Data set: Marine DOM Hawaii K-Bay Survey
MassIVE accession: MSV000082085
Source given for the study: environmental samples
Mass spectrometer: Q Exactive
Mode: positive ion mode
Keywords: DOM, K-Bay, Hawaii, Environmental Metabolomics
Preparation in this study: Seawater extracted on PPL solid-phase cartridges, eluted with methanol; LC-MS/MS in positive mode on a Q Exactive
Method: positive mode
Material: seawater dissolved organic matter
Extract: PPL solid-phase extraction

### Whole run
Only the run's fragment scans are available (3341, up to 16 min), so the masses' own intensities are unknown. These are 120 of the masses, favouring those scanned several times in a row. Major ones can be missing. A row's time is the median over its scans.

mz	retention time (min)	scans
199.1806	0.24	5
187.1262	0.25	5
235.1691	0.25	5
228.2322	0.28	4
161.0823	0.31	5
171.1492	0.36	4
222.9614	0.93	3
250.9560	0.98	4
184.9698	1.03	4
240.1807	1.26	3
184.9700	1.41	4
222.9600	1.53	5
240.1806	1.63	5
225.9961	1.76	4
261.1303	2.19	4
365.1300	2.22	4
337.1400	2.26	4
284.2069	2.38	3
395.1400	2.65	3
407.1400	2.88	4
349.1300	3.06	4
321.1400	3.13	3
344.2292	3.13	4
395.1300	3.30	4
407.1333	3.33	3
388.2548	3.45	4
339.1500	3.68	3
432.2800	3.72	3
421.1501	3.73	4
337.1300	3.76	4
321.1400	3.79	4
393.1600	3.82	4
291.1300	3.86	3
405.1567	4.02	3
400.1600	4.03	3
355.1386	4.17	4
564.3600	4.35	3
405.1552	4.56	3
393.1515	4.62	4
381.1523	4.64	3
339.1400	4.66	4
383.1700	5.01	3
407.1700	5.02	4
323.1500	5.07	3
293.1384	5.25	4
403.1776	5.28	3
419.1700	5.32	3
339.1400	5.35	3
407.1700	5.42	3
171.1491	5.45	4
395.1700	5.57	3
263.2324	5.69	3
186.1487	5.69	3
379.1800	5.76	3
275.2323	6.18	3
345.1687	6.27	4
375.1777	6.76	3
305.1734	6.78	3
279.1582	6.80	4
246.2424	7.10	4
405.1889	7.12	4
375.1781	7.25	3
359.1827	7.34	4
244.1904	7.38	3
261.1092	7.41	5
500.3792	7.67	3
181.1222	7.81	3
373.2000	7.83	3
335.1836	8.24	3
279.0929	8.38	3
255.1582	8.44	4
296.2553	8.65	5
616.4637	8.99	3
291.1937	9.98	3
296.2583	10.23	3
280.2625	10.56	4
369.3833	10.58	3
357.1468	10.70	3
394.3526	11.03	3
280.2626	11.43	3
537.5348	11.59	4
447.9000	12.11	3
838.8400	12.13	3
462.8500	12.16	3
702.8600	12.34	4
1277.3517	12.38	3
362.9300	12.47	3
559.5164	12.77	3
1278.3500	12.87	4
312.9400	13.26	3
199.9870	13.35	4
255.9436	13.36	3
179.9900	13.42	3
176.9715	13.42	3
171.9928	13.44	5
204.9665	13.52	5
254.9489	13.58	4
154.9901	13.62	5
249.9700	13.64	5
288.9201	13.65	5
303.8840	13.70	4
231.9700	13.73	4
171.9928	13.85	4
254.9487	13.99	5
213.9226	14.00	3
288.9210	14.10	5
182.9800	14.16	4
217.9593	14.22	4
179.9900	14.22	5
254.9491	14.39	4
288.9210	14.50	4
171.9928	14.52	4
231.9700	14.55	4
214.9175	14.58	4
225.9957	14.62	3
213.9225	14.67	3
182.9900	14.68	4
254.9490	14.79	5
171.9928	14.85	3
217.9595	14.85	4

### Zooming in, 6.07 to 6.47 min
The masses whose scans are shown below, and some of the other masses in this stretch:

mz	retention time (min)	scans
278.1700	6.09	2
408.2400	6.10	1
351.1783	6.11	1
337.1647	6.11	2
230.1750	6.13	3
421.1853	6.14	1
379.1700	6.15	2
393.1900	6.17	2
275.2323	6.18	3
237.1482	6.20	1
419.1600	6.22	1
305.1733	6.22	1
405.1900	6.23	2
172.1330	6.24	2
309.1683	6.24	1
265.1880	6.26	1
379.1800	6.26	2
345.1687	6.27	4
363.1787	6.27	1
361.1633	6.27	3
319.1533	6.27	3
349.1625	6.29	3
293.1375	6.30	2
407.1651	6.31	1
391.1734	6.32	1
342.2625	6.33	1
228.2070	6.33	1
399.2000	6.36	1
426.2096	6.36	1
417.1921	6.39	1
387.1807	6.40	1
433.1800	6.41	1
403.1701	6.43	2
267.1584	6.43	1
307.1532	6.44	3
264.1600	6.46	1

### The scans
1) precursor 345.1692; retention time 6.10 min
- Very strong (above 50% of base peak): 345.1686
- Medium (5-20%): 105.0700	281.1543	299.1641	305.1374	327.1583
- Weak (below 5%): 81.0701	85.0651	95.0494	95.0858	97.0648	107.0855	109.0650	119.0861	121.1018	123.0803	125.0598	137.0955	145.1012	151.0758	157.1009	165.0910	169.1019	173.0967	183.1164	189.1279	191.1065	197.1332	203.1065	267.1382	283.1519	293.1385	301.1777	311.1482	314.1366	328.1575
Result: The ion is C20H25O5+. Estimated probability 0.99.
Peak formulas, by exact mass: m/z 345.1686 C20H25O5+ precursor | m/z 327.1583 C20H23O4+ loss of H2O | m/z 305.1374 C17H21O5+ loss of C3H4 | m/z 299.1641 C19H23O3+ loss of CH2O2 | m/z 293.1385 C16H21O5+ loss of C4H4 | m/z 281.1543 C19H21O2+ loss of CH2O2 + H2O | m/z 267.1382 C18H19O2+ loss of C2H6O3 | m/z 203.1065 C13H15O2+ loss of C7H10O3 | m/z 197.1332 C15H17+ loss of C5H8O5 | m/z 191.1065 C12H15O2+ loss of C8H10O3 | m/z 189.1279 C13H17O+ loss of C7H8O4 | m/z 183.1164 C14H15+ loss of C6H10O5 | m/z 173.0967 C12H13O+ loss of C8H12O4 | m/z 169.1019 C13H13+ loss of C7H12O5 | m/z 165.0910 C10H13O2+ loss of C10H12O3 | m/z 157.1009 C12H13+ loss of C8H12O5 | m/z 151.0758 C9H11O2+ loss of C11H14O3 | m/z 145.1012 C11H13+ | m/z 137.0955 C9H13O+ | m/z 125.0598 C7H9O2+ | m/z 123.0803 C8H11O+ | m/z 121.1018 C9H13+ | m/z 119.0861 C9H11+ | m/z 109.0650 C7H9O+ | m/z 107.0855 C8H11+ | m/z 105.0700 C8H9+ | m/z 97.0648 C6H9O+ | m/z 95.0858 C7H11+ | m/z 95.0494 C6H7O+ | m/z 85.0651 C5H9O+ | m/z 81.0701 C6H9+

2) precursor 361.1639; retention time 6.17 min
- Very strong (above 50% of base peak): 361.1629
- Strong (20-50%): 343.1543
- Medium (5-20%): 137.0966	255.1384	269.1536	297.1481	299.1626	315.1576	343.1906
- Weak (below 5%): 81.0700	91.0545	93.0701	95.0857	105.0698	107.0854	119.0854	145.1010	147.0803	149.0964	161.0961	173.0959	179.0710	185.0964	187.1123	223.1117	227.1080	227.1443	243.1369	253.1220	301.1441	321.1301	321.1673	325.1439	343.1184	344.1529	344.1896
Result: The ion is C20H25O6+. Estimated probability 0.99.
Peak formulas, by exact mass: m/z 361.1629 C20H25O6+ precursor | m/z 343.1543 C20H23O5+ loss of H2O | m/z 325.1439 C20H21O4+ loss of 2 H2O | m/z 315.1576 C19H23O4+ loss of CH2O2 | m/z 301.1441 C18H21O4+ loss of C2H4O2 | m/z 299.1626 C19H23O3+ loss of CH2O3 | m/z 297.1481 C19H21O3+ loss of CH2O2 + H2O | m/z 269.1536 C18H21O2+ loss of C2H4O4 | m/z 255.1384 C17H19O2+ loss of C3H6O4 | m/z 253.1220 C17H17O2+ loss of C3H8O4 | m/z 243.1369 C16H19O2+ loss of C4H6O4 | m/z 227.1443 C16H19O+ loss of C4H6O5 | m/z 227.1080 C15H15O2+ loss of C5H10O4 | m/z 223.1117 C16H15O+ loss of C4H10O5 | m/z 187.1123 C13H15O+ loss of C7H10O5 | m/z 185.0964 C13H13O+ loss of C7H12O5 | m/z 179.0710 C10H11O3+ loss of C10H14O3 | m/z 173.0959 C12H13O+ loss of C8H12O5 | m/z 161.0961 C11H13O+ | m/z 149.0964 C10H13O+ | m/z 147.0803 C10H11O+ | m/z 145.1010 C11H13+ | m/z 137.0966 C9H13O+ | m/z 119.0854 C9H11+ | m/z 107.0854 C8H11+ | m/z 105.0698 C8H9+ | m/z 95.0857 C7H11+ | m/z 93.0701 C7H9+ | m/z 91.0545 C7H7+ | m/z 81.0700 C6H9+

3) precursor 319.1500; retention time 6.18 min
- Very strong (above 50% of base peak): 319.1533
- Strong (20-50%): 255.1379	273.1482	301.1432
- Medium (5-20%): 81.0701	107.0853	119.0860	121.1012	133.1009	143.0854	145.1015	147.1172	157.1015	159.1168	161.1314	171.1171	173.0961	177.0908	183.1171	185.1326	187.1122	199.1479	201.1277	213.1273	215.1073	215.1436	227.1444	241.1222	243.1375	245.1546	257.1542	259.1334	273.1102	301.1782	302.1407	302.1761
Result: Tentative composition C16H24NaO5+. Estimated probability 0.58.
Peak formulas, by exact mass: m/z 319.1533 C16H24NaO5+ precursor | m/z 301.1432 C16H22NaO4+ loss of H2O | m/z 273.1102 C14H18NaO4+ loss of C2H6O | m/z 259.1334 C16H19O3+ | m/z 245.1546 C16H21O2+ | m/z 243.1375 C16H19O2+ | m/z 241.1222 C16H17O2+ | m/z 227.1444 C16H19O+ | m/z 215.1436 C15H19O+ | m/z 215.1073 C14H15O2+ | m/z 213.1273 C15H17O+ | m/z 201.1277 C14H17O+ | m/z 199.1479 C15H19+ | m/z 187.1122 C13H15O+ | m/z 185.1326 C14H17+ | m/z 183.1171 C14H15+ | m/z 177.0908 C11H13O2+ loss of C5H11NaO3 | m/z 173.0961 C12H13O+ | m/z 171.1171 C13H15+ | m/z 159.1168 C12H15+ loss of C4H9NaO5 | m/z 157.1015 C12H13+ | m/z 147.1172 C11H15+ loss of C5H9NaO5 | m/z 145.1015 C11H13+ loss of C5H11NaO5 | m/z 143.0854 C11H11+ | m/z 133.1009 C10H13+ loss of C6H11NaO5 | m/z 121.1012 C9H13+ loss of C7H11NaO5 | m/z 119.0860 C9H11+ | m/z 107.0853 C8H11+ | m/z 81.0701 C6H9+

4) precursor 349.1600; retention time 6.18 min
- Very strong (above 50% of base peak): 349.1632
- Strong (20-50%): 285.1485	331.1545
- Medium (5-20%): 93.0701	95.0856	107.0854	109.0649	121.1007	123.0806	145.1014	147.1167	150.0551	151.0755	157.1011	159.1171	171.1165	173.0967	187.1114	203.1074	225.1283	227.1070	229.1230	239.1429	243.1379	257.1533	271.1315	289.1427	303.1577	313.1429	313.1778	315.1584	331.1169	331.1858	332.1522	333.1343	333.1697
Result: Reads as calcium adduct ion (CaC14H31NO4S+). Estimated probability 0.56.

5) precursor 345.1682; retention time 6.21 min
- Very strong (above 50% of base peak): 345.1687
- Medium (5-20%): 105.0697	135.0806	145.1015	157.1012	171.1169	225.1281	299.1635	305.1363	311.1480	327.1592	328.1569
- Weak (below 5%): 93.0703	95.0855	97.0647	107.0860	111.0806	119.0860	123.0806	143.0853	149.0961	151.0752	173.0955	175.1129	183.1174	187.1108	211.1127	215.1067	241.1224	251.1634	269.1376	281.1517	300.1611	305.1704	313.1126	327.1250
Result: Tentative composition C20H25O5+. Estimated probability 0.89.
Peak formulas, by exact mass: m/z 345.1687 C20H25O5+ precursor | m/z 327.1592 C20H23O4+ loss of H2O | m/z 299.1635 C19H23O3+ loss of CH2O2 | m/z 269.1376 C14H21O5+ loss of C6H4 | m/z 241.1224 C16H17O2+ loss of C4H8O3 | m/z 225.1281 C16H17O+ loss of C4H8O4 | m/z 215.1067 C14H15O2+ loss of C6H10O3 | m/z 211.1127 C15H15O+ loss of C5H10O4 | m/z 187.1108 C13H15O+ loss of C7H10O4 | m/z 183.1174 C14H15+ loss of C6H10O5 | m/z 175.1129 C12H15O+ loss of C8H10O4 | m/z 173.0955 C12H13O+ loss of C8H12O4 | m/z 171.1169 C13H15+ loss of C7H10O5 | m/z 157.1012 C12H13+ loss of C8H12O5 | m/z 151.0752 C9H11O2+ loss of C11H14O3 | m/z 149.0961 C10H13O+ loss of C10H12O4 | m/z 145.1015 C11H13+ | m/z 143.0853 C11H11+ | m/z 135.0806 C9H11O+ | m/z 123.0806 C8H11O+ | m/z 119.0860 C9H11+ | m/z 111.0806 C7H11O+ | m/z 107.0860 C8H11+ | m/z 105.0697 C8H9+ | m/z 97.0647 C6H9O+ | m/z 95.0855 C7H11+ | m/z 93.0703 C7H9+

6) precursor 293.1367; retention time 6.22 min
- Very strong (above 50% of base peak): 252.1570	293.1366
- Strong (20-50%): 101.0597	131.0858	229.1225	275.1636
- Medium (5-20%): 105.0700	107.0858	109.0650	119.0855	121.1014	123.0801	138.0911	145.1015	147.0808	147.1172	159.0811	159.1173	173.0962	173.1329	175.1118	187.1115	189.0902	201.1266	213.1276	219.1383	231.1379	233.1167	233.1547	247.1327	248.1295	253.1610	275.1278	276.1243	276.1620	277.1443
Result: The ion is C16H21O5+. This scan alone may not settle the call. Estimated probability 0.94.
Peak formulas, by exact mass: m/z 293.1366 C16H21O5+ precursor | m/z 275.1278 C16H19O4+ loss of H2O | m/z 247.1327 C15H19O3+ loss of CH2O2 | m/z 233.1167 C14H17O3+ loss of C2H4O2 | m/z 231.1379 C15H19O2+ loss of CH2O3 | m/z 229.1225 C15H17O2+ loss of CH2O2 + H2O | m/z 219.1383 C14H19O2+ loss of C2H2O3 | m/z 213.1276 C15H17O+ loss of CH4O4 | m/z 201.1266 C14H17O+ loss of C2H4O4 | m/z 189.0902 C12H13O2+ loss of C4H8O3 | m/z 187.1115 C13H15O+ loss of C3H6O4 | m/z 175.1118 C12H15O+ loss of C4H6O4 | m/z 173.1329 C13H17+ loss of C3H4O5 | m/z 173.0962 C12H13O+ loss of C4H8O4 | m/z 159.1173 C12H15+ loss of C4H6O5 | m/z 159.0811 C11H11O+ loss of C5H10O4 | m/z 147.1172 C11H15+ loss of C5H6O5 | m/z 147.0808 C10H11O+ loss of C6H10O4 | m/z 145.1015 C11H13+ loss of C5H8O5 | m/z 131.0858 C10H11+ loss of C6H10O5 | m/z 123.0801 C8H11O+ loss of C8H10O4 | m/z 121.1014 C9H13+ loss of C7H8O5 | m/z 119.0855 C9H11+ loss of C7H10O5 | m/z 109.0650 C7H9O+ loss of C9H12O4 | m/z 107.0858 C8H11+ loss of C8H10O5 | m/z 105.0700 C8H9+ loss of C8H12O5 | m/z 101.0597 C5H9O2+ loss of C11H12O3
Structure candidates for C16H20O5 [M+H]+, most likely first: CC1C2(C)C(=O)OCC2(C)C23CC4OC4(C)C12CC(=O)O3 0.16 | CC(O)=C1C(=O)OCC1(C1CC1)C1(C)OC(=O)C(C)=C1C 0.03 | other 0.81

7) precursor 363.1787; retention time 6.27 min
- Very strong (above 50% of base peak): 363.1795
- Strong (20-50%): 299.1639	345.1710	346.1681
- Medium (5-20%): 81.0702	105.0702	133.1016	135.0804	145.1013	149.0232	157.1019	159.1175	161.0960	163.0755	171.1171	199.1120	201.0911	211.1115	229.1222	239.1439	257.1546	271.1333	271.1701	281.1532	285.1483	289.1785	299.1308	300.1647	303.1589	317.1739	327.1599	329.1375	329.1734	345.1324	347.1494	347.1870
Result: Ion C20H27O6+, likely [M+H]+ of C20H26O6; structure open. Estimated probability 0.91.
Peak formulas, by exact mass: m/z 363.1795 C20H27O6+ precursor | m/z 347.1494 C19H23O6+ loss of CH4 | m/z 345.1710 C20H25O5+ loss of H2O | m/z 329.1375 C19H21O5+ | m/z 327.1599 C20H23O4+ loss of 2 H2O | m/z 317.1739 C19H25O4+ loss of CH2O2 | m/z 303.1589 C18H23O4+ loss of C2H4O2 | m/z 299.1639 C19H23O3+ loss of CH2O2 + H2O | m/z 289.1785 C18H25O3+ loss of C2H2O3 | m/z 285.1483 C18H21O3+ loss of C2H6O3 | m/z 281.1532 C19H21O2+ | m/z 271.1701 C18H23O2+ loss of C2H4O4 | m/z 271.1333 C17H19O3+ loss of C3H8O3 | m/z 257.1546 C17H21O2+ loss of C3H6O4 | m/z 239.1439 C17H19O+ loss of C3H8O5 | m/z 229.1222 C15H17O2+ loss of C5H10O4 | m/z 211.1115 C15H15O+ loss of C5H12O5 | m/z 201.0911 C13H13O2+ loss of C7H14O4 | m/z 199.1120 C14H15O+ loss of C6H12O5 | m/z 171.1171 C13H15+ loss of C7H12O6 | m/z 163.0755 C10H11O2+ | m/z 161.0960 C11H13O+ | m/z 159.1175 C12H15+ | m/z 157.1019 C12H13+ | m/z 149.0232 C8H5O3+ | m/z 145.1013 C11H13+ | m/z 135.0804 C9H11O+ | m/z 133.1016 C10H13+ | m/z 105.0702 C8H9+ | m/z 81.0702 C6H9+

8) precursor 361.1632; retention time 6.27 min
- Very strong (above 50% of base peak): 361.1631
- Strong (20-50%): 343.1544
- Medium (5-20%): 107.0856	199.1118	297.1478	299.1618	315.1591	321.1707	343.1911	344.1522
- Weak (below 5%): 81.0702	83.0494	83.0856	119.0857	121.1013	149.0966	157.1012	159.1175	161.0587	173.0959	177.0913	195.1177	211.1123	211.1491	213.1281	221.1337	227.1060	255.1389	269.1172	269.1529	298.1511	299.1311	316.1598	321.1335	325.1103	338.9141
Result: Ion C20H25O6+, likely [M+H]+ of C20H24O6; structure open. Estimated probability 0.77.
Peak formulas, by exact mass: m/z 361.1631 C20H25O6+ precursor | m/z 343.1544 C20H23O5+ loss of H2O | m/z 321.1335 C17H21O6+ loss of C3H4 | m/z 315.1591 C19H23O4+ loss of CH2O2 | m/z 297.1478 C19H21O3+ loss of CH2O2 + H2O | m/z 269.1529 C18H21O2+ loss of C2H4O4 | m/z 269.1172 C17H17O3+ loss of C3H8O3 | m/z 255.1389 C17H19O2+ loss of C3H6O4 | m/z 227.1060 C15H15O2+ loss of C5H10O4 | m/z 221.1337 C17H17+ loss of C3H8O6 | m/z 213.1281 C15H17O+ loss of C5H8O5 | m/z 211.1491 C16H19+ loss of C4H6O6 | m/z 211.1123 C15H15O+ loss of C5H10O5 | m/z 199.1118 C14H15O+ loss of C6H10O5 | m/z 195.1177 C15H15+ loss of C5H10O6 | m/z 177.0913 C11H13O2+ loss of C9H12O4 | m/z 173.0959 C12H13O+ loss of C8H12O5 | m/z 159.1175 C12H15+ | m/z 157.1012 C12H13+ | m/z 149.0966 C10H13O+ | m/z 121.1013 C9H13+ | m/z 119.0857 C9H11+ | m/z 107.0856 C8H11+ | m/z 83.0856 C6H11+ | m/z 83.0494 C5H7O+ | m/z 81.0702 C6H9+

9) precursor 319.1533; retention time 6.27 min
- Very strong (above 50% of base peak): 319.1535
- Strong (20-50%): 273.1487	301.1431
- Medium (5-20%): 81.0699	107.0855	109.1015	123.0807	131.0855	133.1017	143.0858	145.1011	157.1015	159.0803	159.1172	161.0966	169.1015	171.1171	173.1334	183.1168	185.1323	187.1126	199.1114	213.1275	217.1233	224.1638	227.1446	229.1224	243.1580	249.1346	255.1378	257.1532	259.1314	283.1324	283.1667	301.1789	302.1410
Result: The ion is C18H23O5+. Estimated probability 0.98.
Peak formulas, by exact mass: m/z 319.1535 C18H23O5+ precursor | m/z 301.1431 C18H21O4+ loss of H2O | m/z 283.1324 C18H19O3+ loss of 2 H2O | m/z 273.1487 C17H21O3+ loss of CH2O2 | m/z 259.1314 C16H19O3+ loss of C2H4O2 | m/z 257.1532 C17H21O2+ loss of CH2O3 | m/z 255.1378 C17H19O2+ loss of CH2O2 + H2O | m/z 229.1224 C15H17O2+ loss of C3H6O3 | m/z 227.1446 C16H19O+ loss of C2H4O4 | m/z 217.1233 C14H17O2+ loss of C4H6O3 | m/z 213.1275 C15H17O+ loss of C3H6O4 | m/z 199.1114 C14H15O+ loss of C4H8O4 | m/z 187.1126 C13H15O+ loss of C5H8O4 | m/z 185.1323 C14H17+ loss of C4H6O5 | m/z 183.1168 C14H15+ loss of C4H8O5 | m/z 173.1334 C13H17+ loss of C5H6O5 | m/z 171.1171 C13H15+ loss of C5H8O5 | m/z 169.1015 C13H13+ loss of C5H10O5 | m/z 161.0966 C11H13O+ loss of C7H10O4 | m/z 159.1172 C12H15+ loss of C6H8O5 | m/z 159.0803 C11H11O+ loss of C7H12O4 | m/z 157.1015 C12H13+ loss of C6H10O5 | m/z 145.1011 C11H13+ loss of C7H10O5 | m/z 143.0858 C11H11+ loss of C7H12O5 | m/z 133.1017 C10H13+ loss of C8H10O5 | m/z 131.0855 C10H11+ loss of C8H12O5 | m/z 123.0807 C8H11O+ loss of C10H12O4 | m/z 109.1015 C8H13+ | m/z 107.0855 C8H11+ | m/z 81.0699 C6H9+

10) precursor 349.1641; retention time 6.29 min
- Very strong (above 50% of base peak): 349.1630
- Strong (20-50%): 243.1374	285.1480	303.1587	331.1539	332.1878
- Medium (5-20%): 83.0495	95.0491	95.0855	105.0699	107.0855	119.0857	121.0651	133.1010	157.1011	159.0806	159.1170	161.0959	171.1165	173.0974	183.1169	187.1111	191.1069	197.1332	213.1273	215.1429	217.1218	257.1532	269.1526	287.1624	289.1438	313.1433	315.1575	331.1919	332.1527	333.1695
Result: Ion C19H25O6+, likely [M+H]+ of C19H24O6; structure open. Estimated probability 0.84.
Peak formulas, by exact mass: m/z 349.1630 C19H25O6+ precursor | m/z 331.1539 C19H23O5+ loss of H2O | m/z 313.1433 C19H21O4+ loss of 2 H2O | m/z 303.1587 C18H23O4+ loss of CH2O2 | m/z 289.1438 C17H21O4+ loss of C2H4O2 | m/z 287.1624 C18H23O3+ loss of CH2O3 | m/z 285.1480 C18H21O3+ loss of CH2O2 + H2O | m/z 269.1526 C18H21O2+ loss of CH4O4 | m/z 257.1532 C17H21O2+ loss of C2H4O4 | m/z 243.1374 C16H19O2+ loss of C3H6O4 | m/z 217.1218 C14H17O2+ loss of C5H8O4 | m/z 215.1429 C15H19O+ loss of C4H6O5 | m/z 213.1273 C15H17O+ loss of C4H8O5 | m/z 197.1332 C15H17+ loss of C4H8O6 | m/z 191.1069 C12H15O2+ loss of C7H10O4 | m/z 187.1111 C13H15O+ loss of C6H10O5 | m/z 183.1169 C14H15+ loss of C5H10O6 | m/z 171.1165 C13H15+ loss of C6H10O6 | m/z 161.0959 C11H13O+ loss of C8H12O5 | m/z 159.1170 C12H15+ loss of C7H10O6 | m/z 159.0806 C11H11O+ loss of C8H14O5 | m/z 157.1011 C12H13+ loss of C7H12O6 | m/z 133.1010 C10H13+ | m/z 121.0651 C8H9O+ | m/z 119.0857 C9H11+ | m/z 107.0855 C8H11+ | m/z 105.0699 C8H9+ | m/z 95.0855 C7H11+ | m/z 95.0491 C6H7O+ | m/z 83.0495 C5H7O+

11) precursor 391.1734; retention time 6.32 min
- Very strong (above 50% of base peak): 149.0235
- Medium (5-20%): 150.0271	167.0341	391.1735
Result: Ion C21H27O7+, likely [M+H]+ of C21H26O7; structure open. This scan alone may not settle the call. Estimated probability 0.73.
Peak formulas, by exact mass: m/z 391.1735 C21H27O7+ precursor | m/z 167.0341 C8H7O4+ | m/z 149.0235 C8H5O3+

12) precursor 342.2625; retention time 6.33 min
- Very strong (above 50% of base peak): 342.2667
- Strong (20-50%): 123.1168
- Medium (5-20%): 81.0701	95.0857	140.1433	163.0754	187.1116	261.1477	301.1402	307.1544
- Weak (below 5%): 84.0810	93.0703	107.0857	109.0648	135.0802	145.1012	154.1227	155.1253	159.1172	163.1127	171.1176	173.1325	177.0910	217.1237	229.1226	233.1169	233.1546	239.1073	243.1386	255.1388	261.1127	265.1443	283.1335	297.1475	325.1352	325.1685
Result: The ion is C19H36NO4+. This scan alone may not settle the call. Estimated probability 0.90.
Peak formulas, by exact mass: m/z 342.2667 C19H36NO4+ precursor | m/z 187.1116 C13H15O+ | m/z 177.0910 C11H13O2+ | m/z 173.1325 C13H17+ | m/z 171.1176 C13H15+ | m/z 163.1127 C11H15O+ | m/z 163.0754 C10H11O2+ | m/z 159.1172 C12H15+ | m/z 154.1227 C9H16NO+ loss of C10H20O3 | m/z 145.1012 C11H13+ | m/z 140.1433 C9H18N+ | m/z 135.0802 C9H11O+ | m/z 123.1168 C9H15+ | m/z 109.0648 C7H9O+ | m/z 107.0857 C8H11+ | m/z 95.0857 C7H11+ | m/z 93.0703 C7H9+ | m/z 84.0810 C5H10N+ | m/z 81.0701 C6H9+

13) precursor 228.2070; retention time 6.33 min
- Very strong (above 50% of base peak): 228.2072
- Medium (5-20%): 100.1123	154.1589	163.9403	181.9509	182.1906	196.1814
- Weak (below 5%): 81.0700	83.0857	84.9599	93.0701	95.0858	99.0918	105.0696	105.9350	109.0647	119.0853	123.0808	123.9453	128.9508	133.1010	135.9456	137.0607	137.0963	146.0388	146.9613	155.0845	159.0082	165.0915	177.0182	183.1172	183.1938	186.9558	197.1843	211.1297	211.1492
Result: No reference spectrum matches. Formula: undetermined. Neutral losses: CH4O to 196.1814. Fragments with one fitting formula: 154.1589 C10H20N+, 100.1123 C6H14N+, 99.0918 C5H11N2+, 95.0858 C7H11+, 83.0857 C6H11+, 81.0700 C6H9+.

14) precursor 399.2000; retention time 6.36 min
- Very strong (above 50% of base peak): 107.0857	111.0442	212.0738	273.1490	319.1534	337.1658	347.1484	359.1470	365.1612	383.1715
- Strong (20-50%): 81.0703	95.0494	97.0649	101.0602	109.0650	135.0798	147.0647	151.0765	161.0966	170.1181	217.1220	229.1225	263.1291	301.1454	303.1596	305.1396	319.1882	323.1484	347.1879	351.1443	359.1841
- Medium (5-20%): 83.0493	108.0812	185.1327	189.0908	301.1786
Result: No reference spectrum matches. Formula: undetermined. Fragments with one fitting formula: 170.1181 C9H16NO2+, 151.0765 C9H11O2+, 108.0812 C7H10N+, 107.0857 C8H11+, 101.0602 C5H9O2+, 81.0703 C6H9+.

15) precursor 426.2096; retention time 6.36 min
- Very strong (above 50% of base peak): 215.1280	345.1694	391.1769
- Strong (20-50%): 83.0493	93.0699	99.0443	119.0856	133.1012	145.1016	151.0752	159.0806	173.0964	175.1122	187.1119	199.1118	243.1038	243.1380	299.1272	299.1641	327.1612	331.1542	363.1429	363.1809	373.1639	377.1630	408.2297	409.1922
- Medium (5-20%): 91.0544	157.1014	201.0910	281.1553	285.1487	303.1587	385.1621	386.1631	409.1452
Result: Ion C21H32NO8+, likely [M+NH4]+ of C21H28O8; structure open. This scan alone may not settle the call. Estimated probability 0.86.
Peak formulas, by exact mass: m/z 391.1769 C21H27O7+ loss of H2O + NH3 | m/z 373.1639 C21H25O6+ loss of 2 H2O + NH3 | m/z 363.1809 C20H27O6+ loss of CH5NO2 | m/z 363.1429 C19H23O7+ | m/z 345.1694 C20H25O5+ | m/z 331.1542 C19H23O5+ | m/z 327.1612 C20H23O4+ | m/z 303.1587 C18H23O4+ loss of C3H9NO4 | m/z 299.1641 C19H23O3+ | m/z 299.1272 C18H19O4+ | m/z 285.1487 C18H21O3+ | m/z 281.1553 C19H21O2+ | m/z 243.1380 C16H19O2+ loss of C5H13NO6 | m/z 215.1280 C11H19O4+ | m/z 201.0910 C13H13O2+ | m/z 199.1118 C14H15O+ | m/z 187.1119 C13H15O+ | m/z 175.1122 C12H15O+ | m/z 173.0964 C12H13O+ | m/z 159.0806 C11H11O+ | m/z 157.1014 C12H13+ | m/z 151.0752 C9H11O2+ | m/z 145.1016 C11H13+ | m/z 133.1012 C10H13+ | m/z 119.0856 C9H11+ | m/z 99.0443 C5H7O2+ | m/z 93.0699 C7H9+ | m/z 91.0544 C7H7+ | m/z 83.0493 C5H7O+

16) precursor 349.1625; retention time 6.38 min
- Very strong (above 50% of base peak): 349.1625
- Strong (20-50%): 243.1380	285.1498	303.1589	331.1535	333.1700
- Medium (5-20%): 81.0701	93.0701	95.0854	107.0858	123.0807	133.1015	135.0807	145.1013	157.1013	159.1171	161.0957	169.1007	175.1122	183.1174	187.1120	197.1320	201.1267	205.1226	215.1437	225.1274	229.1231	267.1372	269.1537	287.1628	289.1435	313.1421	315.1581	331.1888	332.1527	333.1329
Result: Ion C19H25O6+, likely [M+H]+ of C19H24O6; structure open. Estimated probability 0.83.
Peak formulas, by exact mass: m/z 349.1625 C19H25O6+ precursor | m/z 333.1329 C18H21O6+ loss of CH4 | m/z 331.1535 C19H23O5+ loss of H2O | m/z 313.1421 C19H21O4+ loss of 2 H2O | m/z 303.1589 C18H23O4+ loss of CH2O2 | m/z 289.1435 C17H21O4+ loss of C2H4O2 | m/z 287.1628 C18H23O3+ loss of CH2O3 | m/z 285.1498 C18H21O3+ loss of CH2O2 + H2O | m/z 269.1537 C18H21O2+ loss of CH4O4 | m/z 267.1372 C18H19O2+ | m/z 243.1380 C16H19O2+ loss of C3H6O4 | m/z 229.1231 C15H17O2+ loss of C4H8O4 | m/z 225.1274 C16H17O+ loss of C3H8O5 | m/z 215.1437 C15H19O+ loss of C4H6O5 | m/z 205.1226 C13H17O2+ loss of C6H8O4 | m/z 201.1267 C14H17O+ loss of C5H8O5 | m/z 197.1320 C15H17+ loss of C4H8O6 | m/z 187.1120 C13H15O+ loss of C6H10O5 | m/z 183.1174 C14H15+ loss of C5H10O6 | m/z 175.1122 C12H15O+ loss of C7H10O5 | m/z 169.1007 C13H13+ loss of C6H12O6 | m/z 161.0957 C11H13O+ loss of C8H12O5 | m/z 159.1171 C12H15+ loss of C7H10O6 | m/z 157.1013 C12H13+ loss of C7H12O6 | m/z 145.1013 C11H13+ | m/z 135.0807 C9H11O+ | m/z 133.1015 C10H13+ | m/z 123.0807 C8H11O+ | m/z 107.0858 C8H11+ | m/z 95.0854 C7H11+ | m/z 93.0701 C7H9+ | m/z 81.0701 C6H9+

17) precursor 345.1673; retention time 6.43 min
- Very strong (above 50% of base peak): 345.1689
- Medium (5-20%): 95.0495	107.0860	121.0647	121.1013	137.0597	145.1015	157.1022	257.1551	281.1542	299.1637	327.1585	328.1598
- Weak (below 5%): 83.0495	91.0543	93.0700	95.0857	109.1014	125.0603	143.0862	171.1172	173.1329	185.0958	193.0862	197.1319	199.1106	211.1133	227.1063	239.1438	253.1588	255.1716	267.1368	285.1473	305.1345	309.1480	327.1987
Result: The ion is C20H25O5+. This scan alone may not settle the call. Estimated probability 0.94.
Peak formulas, by exact mass: m/z 345.1689 C20H25O5+ precursor | m/z 327.1585 C20H23O4+ loss of H2O | m/z 309.1480 C20H21O3+ loss of 2 H2O | m/z 299.1637 C19H23O3+ loss of CH2O2 | m/z 285.1473 C18H21O3+ loss of C2H4O2 | m/z 281.1542 C19H21O2+ loss of CH2O2 + H2O | m/z 267.1368 C18H19O2+ loss of C2H6O3 | m/z 257.1551 C17H21O2+ loss of C3H4O3 | m/z 253.1588 C18H21O+ loss of C2H4O4 | m/z 239.1438 C17H19O+ loss of C3H6O4 | m/z 227.1063 C15H15O2+ loss of C5H10O3 | m/z 199.1106 C14H15O+ loss of C6H10O4 | m/z 197.1319 C15H17+ loss of C5H8O5 | m/z 193.0862 C11H13O3+ loss of C9H12O2 | m/z 185.0958 C13H13O+ loss of C7H12O4 | m/z 173.1329 C13H17+ loss of C7H8O5 | m/z 171.1172 C13H15+ loss of C7H10O5 | m/z 157.1022 C12H13+ loss of C8H12O5 | m/z 145.1015 C11H13+ | m/z 143.0862 C11H11+ | m/z 137.0597 C8H9O2+ | m/z 125.0603 C7H9O2+ | m/z 121.1013 C9H13+ | m/z 121.0647 C8H9O+ | m/z 109.1014 C8H13+ | m/z 107.0860 C8H11+ | m/z 95.0857 C7H11+ | m/z 95.0495 C6H7O+ | m/z 93.0700 C7H9+ | m/z 91.0543 C7H7+ | m/z 83.0495 C5H7O+

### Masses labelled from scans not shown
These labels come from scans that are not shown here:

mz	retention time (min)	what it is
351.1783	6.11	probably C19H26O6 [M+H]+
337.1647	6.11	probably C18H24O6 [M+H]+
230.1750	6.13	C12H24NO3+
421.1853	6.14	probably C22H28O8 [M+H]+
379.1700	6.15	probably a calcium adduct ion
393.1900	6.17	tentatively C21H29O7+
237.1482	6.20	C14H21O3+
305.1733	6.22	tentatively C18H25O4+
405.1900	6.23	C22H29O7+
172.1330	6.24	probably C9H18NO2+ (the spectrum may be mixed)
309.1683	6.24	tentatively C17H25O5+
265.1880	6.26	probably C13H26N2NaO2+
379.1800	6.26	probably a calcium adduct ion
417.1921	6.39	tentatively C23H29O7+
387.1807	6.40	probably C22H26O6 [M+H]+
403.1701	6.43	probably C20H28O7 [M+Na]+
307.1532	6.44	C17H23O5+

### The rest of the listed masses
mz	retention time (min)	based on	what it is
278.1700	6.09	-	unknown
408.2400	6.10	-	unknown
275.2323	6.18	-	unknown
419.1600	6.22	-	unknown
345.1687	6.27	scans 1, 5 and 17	C20H25O5+
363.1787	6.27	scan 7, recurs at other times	probably C20H26O6 [M+H]+ (perhaps background, or a peak's tail)
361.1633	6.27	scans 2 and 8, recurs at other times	probably C20H24O6 [M+H]+ (perhaps background, or a peak's tail)
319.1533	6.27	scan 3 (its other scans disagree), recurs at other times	tentatively C16H24NaO5+ (perhaps background, or a peak's tail)
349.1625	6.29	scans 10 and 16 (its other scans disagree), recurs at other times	probably C19H24O6 [M+H]+ (perhaps background, or a peak's tail)
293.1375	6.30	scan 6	probably C16H21O5+
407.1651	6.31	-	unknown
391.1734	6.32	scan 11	probably C21H26O7 [M+H]+
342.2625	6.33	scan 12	probably C19H36NO4+
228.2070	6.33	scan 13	unknown
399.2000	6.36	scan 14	unknown
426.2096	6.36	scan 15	probably C21H28O8 [M+NH4]+
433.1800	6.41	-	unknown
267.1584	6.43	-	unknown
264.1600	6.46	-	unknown